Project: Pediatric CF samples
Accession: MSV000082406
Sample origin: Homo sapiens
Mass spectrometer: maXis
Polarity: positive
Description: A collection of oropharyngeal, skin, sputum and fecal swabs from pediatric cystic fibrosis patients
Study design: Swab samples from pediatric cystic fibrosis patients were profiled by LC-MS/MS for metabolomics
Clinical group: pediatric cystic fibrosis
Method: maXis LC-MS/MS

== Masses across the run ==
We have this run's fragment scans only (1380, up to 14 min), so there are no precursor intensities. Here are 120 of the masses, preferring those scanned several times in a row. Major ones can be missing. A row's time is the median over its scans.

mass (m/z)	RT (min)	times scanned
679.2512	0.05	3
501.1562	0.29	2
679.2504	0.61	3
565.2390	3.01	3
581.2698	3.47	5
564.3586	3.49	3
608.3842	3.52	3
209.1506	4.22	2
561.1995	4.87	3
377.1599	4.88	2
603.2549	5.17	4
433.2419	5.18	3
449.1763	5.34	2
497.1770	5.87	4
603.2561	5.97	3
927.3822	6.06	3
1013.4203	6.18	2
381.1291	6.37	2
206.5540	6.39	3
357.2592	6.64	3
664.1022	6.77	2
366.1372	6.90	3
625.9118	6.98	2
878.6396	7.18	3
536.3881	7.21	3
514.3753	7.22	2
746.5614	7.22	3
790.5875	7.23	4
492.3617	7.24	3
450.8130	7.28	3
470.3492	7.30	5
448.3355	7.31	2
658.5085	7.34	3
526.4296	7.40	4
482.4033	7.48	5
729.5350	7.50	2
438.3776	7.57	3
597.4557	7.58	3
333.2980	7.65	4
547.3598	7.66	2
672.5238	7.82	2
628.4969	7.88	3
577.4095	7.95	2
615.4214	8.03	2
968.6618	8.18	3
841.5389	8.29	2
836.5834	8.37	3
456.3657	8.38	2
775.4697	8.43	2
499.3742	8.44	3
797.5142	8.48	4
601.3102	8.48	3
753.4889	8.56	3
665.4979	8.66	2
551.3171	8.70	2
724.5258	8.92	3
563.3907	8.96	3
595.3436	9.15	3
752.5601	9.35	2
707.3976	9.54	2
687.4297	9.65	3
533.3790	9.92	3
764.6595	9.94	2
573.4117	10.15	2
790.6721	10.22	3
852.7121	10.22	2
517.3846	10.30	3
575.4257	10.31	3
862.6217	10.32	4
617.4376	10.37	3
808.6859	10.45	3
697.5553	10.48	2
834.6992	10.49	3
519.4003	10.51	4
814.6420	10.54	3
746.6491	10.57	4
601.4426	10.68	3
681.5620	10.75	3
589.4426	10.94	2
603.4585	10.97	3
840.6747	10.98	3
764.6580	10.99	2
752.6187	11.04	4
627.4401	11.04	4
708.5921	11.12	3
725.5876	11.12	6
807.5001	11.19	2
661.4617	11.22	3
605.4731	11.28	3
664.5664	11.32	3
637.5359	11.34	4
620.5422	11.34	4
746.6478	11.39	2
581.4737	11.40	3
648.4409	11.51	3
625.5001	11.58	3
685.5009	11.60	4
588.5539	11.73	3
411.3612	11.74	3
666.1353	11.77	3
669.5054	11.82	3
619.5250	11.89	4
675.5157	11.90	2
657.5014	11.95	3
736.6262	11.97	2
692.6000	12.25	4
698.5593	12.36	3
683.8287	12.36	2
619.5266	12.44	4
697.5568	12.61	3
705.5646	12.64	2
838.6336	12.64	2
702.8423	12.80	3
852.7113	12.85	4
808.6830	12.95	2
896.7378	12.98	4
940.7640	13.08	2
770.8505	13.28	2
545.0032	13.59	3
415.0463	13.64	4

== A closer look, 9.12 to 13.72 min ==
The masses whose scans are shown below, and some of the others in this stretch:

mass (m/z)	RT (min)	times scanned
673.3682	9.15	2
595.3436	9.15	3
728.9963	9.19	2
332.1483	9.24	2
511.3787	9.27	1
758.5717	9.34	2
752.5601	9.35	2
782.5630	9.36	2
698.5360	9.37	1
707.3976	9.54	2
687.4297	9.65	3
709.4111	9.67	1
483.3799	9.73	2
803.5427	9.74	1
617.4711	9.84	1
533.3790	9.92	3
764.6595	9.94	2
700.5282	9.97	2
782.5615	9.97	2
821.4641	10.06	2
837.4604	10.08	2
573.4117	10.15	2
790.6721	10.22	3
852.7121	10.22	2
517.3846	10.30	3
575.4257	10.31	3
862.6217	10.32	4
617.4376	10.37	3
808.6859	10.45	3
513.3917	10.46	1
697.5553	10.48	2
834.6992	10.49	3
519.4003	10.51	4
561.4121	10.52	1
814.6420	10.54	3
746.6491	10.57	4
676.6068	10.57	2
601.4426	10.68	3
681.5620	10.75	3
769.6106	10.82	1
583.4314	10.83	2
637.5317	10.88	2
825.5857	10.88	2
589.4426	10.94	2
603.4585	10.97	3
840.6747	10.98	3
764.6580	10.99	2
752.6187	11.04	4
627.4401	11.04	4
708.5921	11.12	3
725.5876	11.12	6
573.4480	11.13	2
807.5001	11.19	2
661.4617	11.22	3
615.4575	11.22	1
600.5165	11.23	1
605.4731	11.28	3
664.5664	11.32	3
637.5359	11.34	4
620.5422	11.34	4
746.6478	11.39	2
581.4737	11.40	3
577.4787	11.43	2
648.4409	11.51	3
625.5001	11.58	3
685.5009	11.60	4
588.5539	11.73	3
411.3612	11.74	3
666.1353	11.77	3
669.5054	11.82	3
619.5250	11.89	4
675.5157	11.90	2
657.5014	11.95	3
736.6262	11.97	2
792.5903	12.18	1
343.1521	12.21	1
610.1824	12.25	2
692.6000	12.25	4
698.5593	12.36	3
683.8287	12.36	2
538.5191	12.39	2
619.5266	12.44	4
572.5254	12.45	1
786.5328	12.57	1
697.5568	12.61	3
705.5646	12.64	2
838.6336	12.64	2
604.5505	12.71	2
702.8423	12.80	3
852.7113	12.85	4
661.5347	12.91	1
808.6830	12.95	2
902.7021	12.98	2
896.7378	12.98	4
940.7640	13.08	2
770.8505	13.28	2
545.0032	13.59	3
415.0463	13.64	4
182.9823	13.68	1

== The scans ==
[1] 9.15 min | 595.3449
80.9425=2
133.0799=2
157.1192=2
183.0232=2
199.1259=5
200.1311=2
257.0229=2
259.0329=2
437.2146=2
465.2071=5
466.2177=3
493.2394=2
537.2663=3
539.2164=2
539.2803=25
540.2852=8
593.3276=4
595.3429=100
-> Unassigned.

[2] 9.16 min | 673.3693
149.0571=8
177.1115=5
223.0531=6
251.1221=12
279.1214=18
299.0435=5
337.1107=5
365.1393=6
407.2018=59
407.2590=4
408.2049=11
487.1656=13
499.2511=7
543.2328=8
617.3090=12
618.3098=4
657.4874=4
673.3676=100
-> Tentative composition C39H54NaO8+. Confidence 0.60.
Fragment ions: 149.0571 = C7H10NaO2+; 279.1214 = C15H19O5+; 407.2018 = C20H32NaO7+; 407.2590 = C27H35O3+; 543.2328 = C31H36NaO7+; 617.3090 = C35H46NaO8+ loss of C4H8; 673.3676 = precursor

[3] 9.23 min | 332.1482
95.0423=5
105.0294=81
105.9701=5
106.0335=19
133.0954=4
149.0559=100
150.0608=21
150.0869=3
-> Ion formula C18H22NO5+; adduct and structure open. A better scan would help confirm this. Much of the strong signal is not assigned to this ion.

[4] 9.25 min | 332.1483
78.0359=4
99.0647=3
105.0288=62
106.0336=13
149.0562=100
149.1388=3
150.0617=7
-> Ion formula C18H22NO5+; adduct and structure open. A better scan would help confirm this. Much of the strong signal is not assigned to this ion.

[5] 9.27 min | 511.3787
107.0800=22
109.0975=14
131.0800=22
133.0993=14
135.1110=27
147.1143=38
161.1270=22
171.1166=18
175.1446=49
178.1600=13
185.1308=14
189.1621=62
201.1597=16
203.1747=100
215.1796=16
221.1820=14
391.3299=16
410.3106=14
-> Tentative composition C33H51O4+. A better scan would help confirm this. Much of the strong signal is not assigned to this ion.

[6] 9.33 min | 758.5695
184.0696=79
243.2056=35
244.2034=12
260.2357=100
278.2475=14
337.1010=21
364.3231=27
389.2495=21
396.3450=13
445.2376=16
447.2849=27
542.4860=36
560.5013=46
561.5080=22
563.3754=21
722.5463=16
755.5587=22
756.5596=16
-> Tentative composition C42H81NO8P+.

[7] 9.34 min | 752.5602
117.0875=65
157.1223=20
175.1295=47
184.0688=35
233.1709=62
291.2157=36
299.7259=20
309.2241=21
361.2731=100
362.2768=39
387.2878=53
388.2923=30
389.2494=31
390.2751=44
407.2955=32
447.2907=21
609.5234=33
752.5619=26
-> Tentative composition C43H79NO7P+. A better scan would help confirm this.

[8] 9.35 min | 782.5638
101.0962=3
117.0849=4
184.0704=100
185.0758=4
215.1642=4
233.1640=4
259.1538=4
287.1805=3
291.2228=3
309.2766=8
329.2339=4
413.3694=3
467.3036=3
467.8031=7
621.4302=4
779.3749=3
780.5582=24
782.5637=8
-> Tentative composition C42H82NNaO8P+. Confidence 0.76.

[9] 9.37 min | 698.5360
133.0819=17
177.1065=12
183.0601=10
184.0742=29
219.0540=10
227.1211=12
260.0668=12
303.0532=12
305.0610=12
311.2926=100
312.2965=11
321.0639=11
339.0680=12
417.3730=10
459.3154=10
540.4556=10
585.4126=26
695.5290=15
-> Tentative composition C36H76NO11+. A better scan would help confirm this.

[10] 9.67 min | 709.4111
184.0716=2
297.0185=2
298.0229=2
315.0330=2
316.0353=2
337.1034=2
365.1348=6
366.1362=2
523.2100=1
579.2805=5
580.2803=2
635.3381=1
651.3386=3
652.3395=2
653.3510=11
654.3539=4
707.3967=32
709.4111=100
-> Precursor loses C4H8 to 653.3510. Tentative formulas, best first: C36H62NaO12+, score 0.12.

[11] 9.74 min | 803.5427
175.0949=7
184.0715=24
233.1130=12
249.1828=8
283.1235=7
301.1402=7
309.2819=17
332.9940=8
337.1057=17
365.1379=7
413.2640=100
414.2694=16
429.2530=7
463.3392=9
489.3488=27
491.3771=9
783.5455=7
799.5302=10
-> Tentative composition C48H76NaO8+. Confidence 0.58.
Fragment ions: 233.1130 = C12H18NaO3+; 249.1828 = C14H26NaO2+; 301.1402 = C16H22NaO4+; 337.1057 = C20H17O5+; 365.1379 = C22H21O5+; 413.2640 = C24H38NaO4+

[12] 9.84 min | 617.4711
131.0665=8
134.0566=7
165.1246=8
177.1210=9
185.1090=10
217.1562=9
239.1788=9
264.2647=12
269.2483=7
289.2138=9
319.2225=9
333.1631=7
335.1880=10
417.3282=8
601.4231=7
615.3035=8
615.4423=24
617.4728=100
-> Tentative composition C36H66NaO6+. A better scan would help confirm this.

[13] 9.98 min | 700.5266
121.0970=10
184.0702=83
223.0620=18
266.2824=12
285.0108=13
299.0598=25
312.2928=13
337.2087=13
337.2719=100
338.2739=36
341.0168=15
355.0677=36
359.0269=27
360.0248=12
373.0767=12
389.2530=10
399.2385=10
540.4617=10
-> Likely the lipid PA O-36:4 (C39H71O7P, [M+NH4]+).

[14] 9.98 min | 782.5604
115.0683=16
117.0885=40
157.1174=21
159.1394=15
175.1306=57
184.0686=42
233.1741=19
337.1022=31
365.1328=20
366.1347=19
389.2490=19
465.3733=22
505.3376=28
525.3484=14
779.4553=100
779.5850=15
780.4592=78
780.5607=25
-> Tentative composition C42H82NNaO8P+. A better scan would help confirm this.

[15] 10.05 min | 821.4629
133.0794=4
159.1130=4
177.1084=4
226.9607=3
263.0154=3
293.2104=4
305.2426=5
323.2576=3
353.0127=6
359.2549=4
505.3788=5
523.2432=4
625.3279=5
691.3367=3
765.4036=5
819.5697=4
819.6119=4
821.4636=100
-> Tentative composition C42H70NaO14+. A better scan would help confirm this.

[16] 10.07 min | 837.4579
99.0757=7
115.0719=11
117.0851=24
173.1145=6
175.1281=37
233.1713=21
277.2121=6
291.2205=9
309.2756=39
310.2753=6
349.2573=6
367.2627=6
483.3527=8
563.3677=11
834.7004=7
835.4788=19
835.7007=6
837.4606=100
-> Unassigned.

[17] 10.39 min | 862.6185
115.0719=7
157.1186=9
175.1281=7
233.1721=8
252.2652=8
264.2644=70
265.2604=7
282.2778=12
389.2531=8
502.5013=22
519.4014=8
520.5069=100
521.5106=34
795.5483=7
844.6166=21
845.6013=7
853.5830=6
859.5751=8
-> Likely the lipid Hex2Cer 34:1;O2 (C46H87NO13, [M+H]+).

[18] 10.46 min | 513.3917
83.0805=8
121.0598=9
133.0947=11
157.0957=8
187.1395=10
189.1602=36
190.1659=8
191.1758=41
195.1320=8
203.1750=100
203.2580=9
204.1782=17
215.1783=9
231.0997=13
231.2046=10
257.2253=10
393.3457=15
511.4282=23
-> Ion formula C33H53O4+; adduct and structure open. Much of the strong signal is not assigned to this ion.

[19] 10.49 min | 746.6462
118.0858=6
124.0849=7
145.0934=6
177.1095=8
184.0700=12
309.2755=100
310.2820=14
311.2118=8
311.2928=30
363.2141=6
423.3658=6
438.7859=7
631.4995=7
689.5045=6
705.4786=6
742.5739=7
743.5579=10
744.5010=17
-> Fragments with one fitting formula: 118.0858 C5H12NO2+.

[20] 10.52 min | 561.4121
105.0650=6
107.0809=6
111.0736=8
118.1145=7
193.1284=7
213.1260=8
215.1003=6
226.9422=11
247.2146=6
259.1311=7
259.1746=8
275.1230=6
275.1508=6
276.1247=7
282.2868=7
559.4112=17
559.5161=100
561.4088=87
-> Fragments with one fitting formula: 107.0809 C3H11N2O2+, 105.0650 C3H9N2O2+.

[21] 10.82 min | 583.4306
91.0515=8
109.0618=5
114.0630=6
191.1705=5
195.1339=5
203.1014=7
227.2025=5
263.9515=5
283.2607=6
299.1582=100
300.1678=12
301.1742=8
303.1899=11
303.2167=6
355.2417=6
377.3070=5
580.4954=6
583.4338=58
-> Tentative composition C37H59O5+. A better scan would help confirm this. Much of the strong signal is not assigned to this ion.

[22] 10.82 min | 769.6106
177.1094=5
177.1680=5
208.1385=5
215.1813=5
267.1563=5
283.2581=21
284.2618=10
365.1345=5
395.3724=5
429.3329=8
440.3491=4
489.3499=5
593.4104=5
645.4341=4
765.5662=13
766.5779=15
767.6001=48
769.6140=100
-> Tentative composition C43H86NaO9+. This ion alone may not settle the call.

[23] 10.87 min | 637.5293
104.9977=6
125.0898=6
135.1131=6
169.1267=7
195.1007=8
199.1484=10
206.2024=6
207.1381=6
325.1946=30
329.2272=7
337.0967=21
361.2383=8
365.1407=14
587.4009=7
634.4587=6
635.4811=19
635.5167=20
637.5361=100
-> No confident match or formula.

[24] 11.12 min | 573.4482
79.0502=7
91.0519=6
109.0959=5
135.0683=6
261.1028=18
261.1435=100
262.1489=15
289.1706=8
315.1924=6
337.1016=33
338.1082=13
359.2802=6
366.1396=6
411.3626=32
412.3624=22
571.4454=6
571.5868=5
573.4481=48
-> Ion formula C36H61O5+; adduct and structure open. A better scan would help confirm this. Much of the strong signal is not assigned to this ion.

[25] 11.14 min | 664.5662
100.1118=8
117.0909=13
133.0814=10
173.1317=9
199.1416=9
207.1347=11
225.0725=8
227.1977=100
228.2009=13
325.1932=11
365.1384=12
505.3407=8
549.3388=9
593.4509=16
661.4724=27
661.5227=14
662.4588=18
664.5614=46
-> Fragments with one fitting formula: 173.1317 C13H17+, 117.0909 C6H13O2+, 100.1118 C6H14N+.

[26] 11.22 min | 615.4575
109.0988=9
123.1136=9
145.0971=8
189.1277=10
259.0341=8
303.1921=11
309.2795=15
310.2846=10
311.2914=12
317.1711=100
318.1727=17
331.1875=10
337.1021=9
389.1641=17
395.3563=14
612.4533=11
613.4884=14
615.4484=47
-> Tentative composition C36H64NaO6+. Confidence 0.61.
Fragment ions: 189.1277 = C13H17O+; 303.1921 = C17H28NaO3+; 309.2795 = C20H37O2+; 317.1711 = C17H26NaO4+; 331.1875 = C18H28NaO4+

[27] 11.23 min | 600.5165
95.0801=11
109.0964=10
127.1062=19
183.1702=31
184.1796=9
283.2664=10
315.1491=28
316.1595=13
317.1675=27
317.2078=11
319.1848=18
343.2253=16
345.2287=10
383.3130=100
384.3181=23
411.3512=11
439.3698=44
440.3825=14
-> Tentative composition C35H70NO6+.

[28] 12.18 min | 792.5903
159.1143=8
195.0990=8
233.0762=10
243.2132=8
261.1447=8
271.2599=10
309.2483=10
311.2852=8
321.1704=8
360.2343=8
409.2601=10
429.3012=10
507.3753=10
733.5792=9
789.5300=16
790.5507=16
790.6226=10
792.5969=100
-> Tentative composition C44H83NNaO9+. This ion alone may not settle the call.

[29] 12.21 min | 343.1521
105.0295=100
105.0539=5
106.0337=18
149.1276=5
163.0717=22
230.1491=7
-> Ion formula C20H23O5+; adduct and structure open. A better scan would help confirm this. Much of the strong signal is not assigned to this ion.

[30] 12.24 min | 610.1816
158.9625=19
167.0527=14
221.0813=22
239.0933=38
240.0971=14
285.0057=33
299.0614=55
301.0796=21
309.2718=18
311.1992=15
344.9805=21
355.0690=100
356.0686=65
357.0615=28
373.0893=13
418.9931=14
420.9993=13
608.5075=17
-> Likely siloxane background ion. A better scan would help confirm this. Confidence 0.93.

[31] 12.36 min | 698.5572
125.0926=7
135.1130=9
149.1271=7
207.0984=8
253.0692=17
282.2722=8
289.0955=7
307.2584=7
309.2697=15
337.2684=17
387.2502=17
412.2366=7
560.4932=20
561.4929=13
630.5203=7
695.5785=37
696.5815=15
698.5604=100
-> Unknown.

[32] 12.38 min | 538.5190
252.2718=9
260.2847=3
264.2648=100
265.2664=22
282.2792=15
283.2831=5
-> Ion formula C34H68NO3+; adduct and structure open. A better scan would help confirm this. Much of the strong signal is not assigned to this ion.

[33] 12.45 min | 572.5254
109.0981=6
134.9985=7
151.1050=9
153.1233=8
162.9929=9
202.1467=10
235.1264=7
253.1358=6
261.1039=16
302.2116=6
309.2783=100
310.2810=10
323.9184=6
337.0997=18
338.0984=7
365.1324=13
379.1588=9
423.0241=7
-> Tentative composition C34H70NO5+. A better scan would help confirm this. Confidence 0.85.
Fragment ions: 309.2783 = C20H37O2+

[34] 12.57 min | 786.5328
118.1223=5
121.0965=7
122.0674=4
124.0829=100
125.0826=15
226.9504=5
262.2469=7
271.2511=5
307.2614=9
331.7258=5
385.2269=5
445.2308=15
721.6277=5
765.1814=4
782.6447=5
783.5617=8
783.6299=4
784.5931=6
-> Fragments with one fitting formula: 121.0965 C4H13N2O2+, 118.1223 C6H16NO+.

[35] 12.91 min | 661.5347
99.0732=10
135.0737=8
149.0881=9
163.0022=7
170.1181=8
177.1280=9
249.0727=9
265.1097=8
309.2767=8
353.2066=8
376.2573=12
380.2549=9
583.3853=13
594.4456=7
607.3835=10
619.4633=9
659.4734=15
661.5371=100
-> Tentative composition C39H74NaO6+. A better scan would help confirm this.

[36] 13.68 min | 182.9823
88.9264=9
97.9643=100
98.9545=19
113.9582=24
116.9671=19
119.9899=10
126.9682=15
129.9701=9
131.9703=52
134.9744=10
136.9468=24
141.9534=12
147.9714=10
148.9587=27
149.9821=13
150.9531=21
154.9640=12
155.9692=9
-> Likely inorganic or metal-containing ion. Confidence 0.65.

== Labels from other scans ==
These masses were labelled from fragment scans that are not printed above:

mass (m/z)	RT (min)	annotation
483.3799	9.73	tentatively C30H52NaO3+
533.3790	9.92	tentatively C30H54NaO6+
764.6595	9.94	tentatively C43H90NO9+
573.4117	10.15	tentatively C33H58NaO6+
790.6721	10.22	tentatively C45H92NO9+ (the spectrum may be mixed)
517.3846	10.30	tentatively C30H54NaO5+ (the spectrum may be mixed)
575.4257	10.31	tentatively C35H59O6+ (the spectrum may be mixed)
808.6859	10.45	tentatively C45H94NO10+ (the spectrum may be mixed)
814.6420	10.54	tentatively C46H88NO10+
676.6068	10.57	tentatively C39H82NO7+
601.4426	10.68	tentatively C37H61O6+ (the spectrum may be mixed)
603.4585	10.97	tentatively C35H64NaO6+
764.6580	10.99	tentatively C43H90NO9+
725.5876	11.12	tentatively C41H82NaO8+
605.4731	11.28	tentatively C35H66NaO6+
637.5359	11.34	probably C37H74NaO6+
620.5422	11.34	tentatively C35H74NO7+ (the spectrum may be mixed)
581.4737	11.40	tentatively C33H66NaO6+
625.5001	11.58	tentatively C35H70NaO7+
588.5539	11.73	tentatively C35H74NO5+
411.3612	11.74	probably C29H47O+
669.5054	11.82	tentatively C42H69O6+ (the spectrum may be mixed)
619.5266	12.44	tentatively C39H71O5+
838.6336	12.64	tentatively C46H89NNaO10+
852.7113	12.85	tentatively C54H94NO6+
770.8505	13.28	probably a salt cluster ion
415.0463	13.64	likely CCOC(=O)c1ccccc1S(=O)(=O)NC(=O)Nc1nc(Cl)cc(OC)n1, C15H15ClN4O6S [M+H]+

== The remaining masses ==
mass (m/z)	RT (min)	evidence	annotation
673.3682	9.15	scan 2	tentatively C39H54NaO8+
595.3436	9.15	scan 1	unknown
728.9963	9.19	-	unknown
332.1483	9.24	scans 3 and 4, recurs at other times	probably C18H22NO5+ (the spectrum may be mixed) (perhaps background, or a peak's tail)
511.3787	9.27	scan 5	tentatively C33H51O4+ (the spectrum may be mixed)
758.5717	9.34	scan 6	tentatively C42H81NO8P+
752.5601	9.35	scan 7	tentatively C43H79NO7P+
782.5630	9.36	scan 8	tentatively C42H82NNaO8P+
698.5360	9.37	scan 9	tentatively C36H76NO11+
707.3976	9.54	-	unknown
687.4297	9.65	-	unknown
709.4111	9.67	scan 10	unknown
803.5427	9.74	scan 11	tentatively C48H76NaO8+
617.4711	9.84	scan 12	tentatively C36H66NaO6+
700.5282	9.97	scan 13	likely PA O-36:4, C39H71O7P [M+NH4]+
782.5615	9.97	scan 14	tentatively C42H82NNaO8P+
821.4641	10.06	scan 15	tentatively C42H70NaO14+
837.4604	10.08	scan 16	unknown
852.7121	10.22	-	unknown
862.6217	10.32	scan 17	likely Hex2Cer 34:1;O2, C46H87NO13 [M+H]+
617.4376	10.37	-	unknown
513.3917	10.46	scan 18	probably C33H53O4+ (the spectrum may be mixed)
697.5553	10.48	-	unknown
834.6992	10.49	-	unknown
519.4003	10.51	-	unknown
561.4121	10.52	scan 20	unknown
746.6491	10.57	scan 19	unknown
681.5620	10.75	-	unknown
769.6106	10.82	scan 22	tentatively C43H86NaO9+
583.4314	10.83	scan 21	tentatively C37H59O5+ (the spectrum may be mixed)
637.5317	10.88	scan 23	unknown
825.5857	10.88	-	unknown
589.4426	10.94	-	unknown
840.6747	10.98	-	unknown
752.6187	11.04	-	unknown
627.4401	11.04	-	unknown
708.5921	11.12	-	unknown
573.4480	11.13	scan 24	probably C36H61O5+ (the spectrum may be mixed)
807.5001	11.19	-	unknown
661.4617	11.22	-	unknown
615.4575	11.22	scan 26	tentatively C36H64NaO6+
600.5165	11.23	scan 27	tentatively C35H70NO6+
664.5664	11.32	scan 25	unknown
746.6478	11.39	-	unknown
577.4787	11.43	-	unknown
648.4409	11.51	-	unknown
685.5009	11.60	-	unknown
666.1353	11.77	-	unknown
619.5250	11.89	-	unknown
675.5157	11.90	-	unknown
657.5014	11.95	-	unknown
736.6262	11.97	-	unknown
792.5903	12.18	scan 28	tentatively C44H83NNaO9+
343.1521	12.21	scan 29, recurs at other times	probably C20H23O5+ (the spectrum may be mixed) (perhaps background, or a peak's tail)
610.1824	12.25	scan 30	probably a siloxane background ion
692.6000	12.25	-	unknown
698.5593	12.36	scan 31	unknown
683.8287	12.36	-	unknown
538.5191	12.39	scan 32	probably C34H68NO3+ (the spectrum may be mixed)
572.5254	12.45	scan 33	tentatively C34H70NO5+
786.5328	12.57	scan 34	unknown
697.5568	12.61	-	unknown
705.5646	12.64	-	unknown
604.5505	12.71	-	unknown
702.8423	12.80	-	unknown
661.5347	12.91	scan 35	tentatively C39H74NaO6+
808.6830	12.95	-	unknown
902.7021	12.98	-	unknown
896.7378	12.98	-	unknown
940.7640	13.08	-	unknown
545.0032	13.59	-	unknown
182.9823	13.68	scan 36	probably an inorganic or metal-containing ion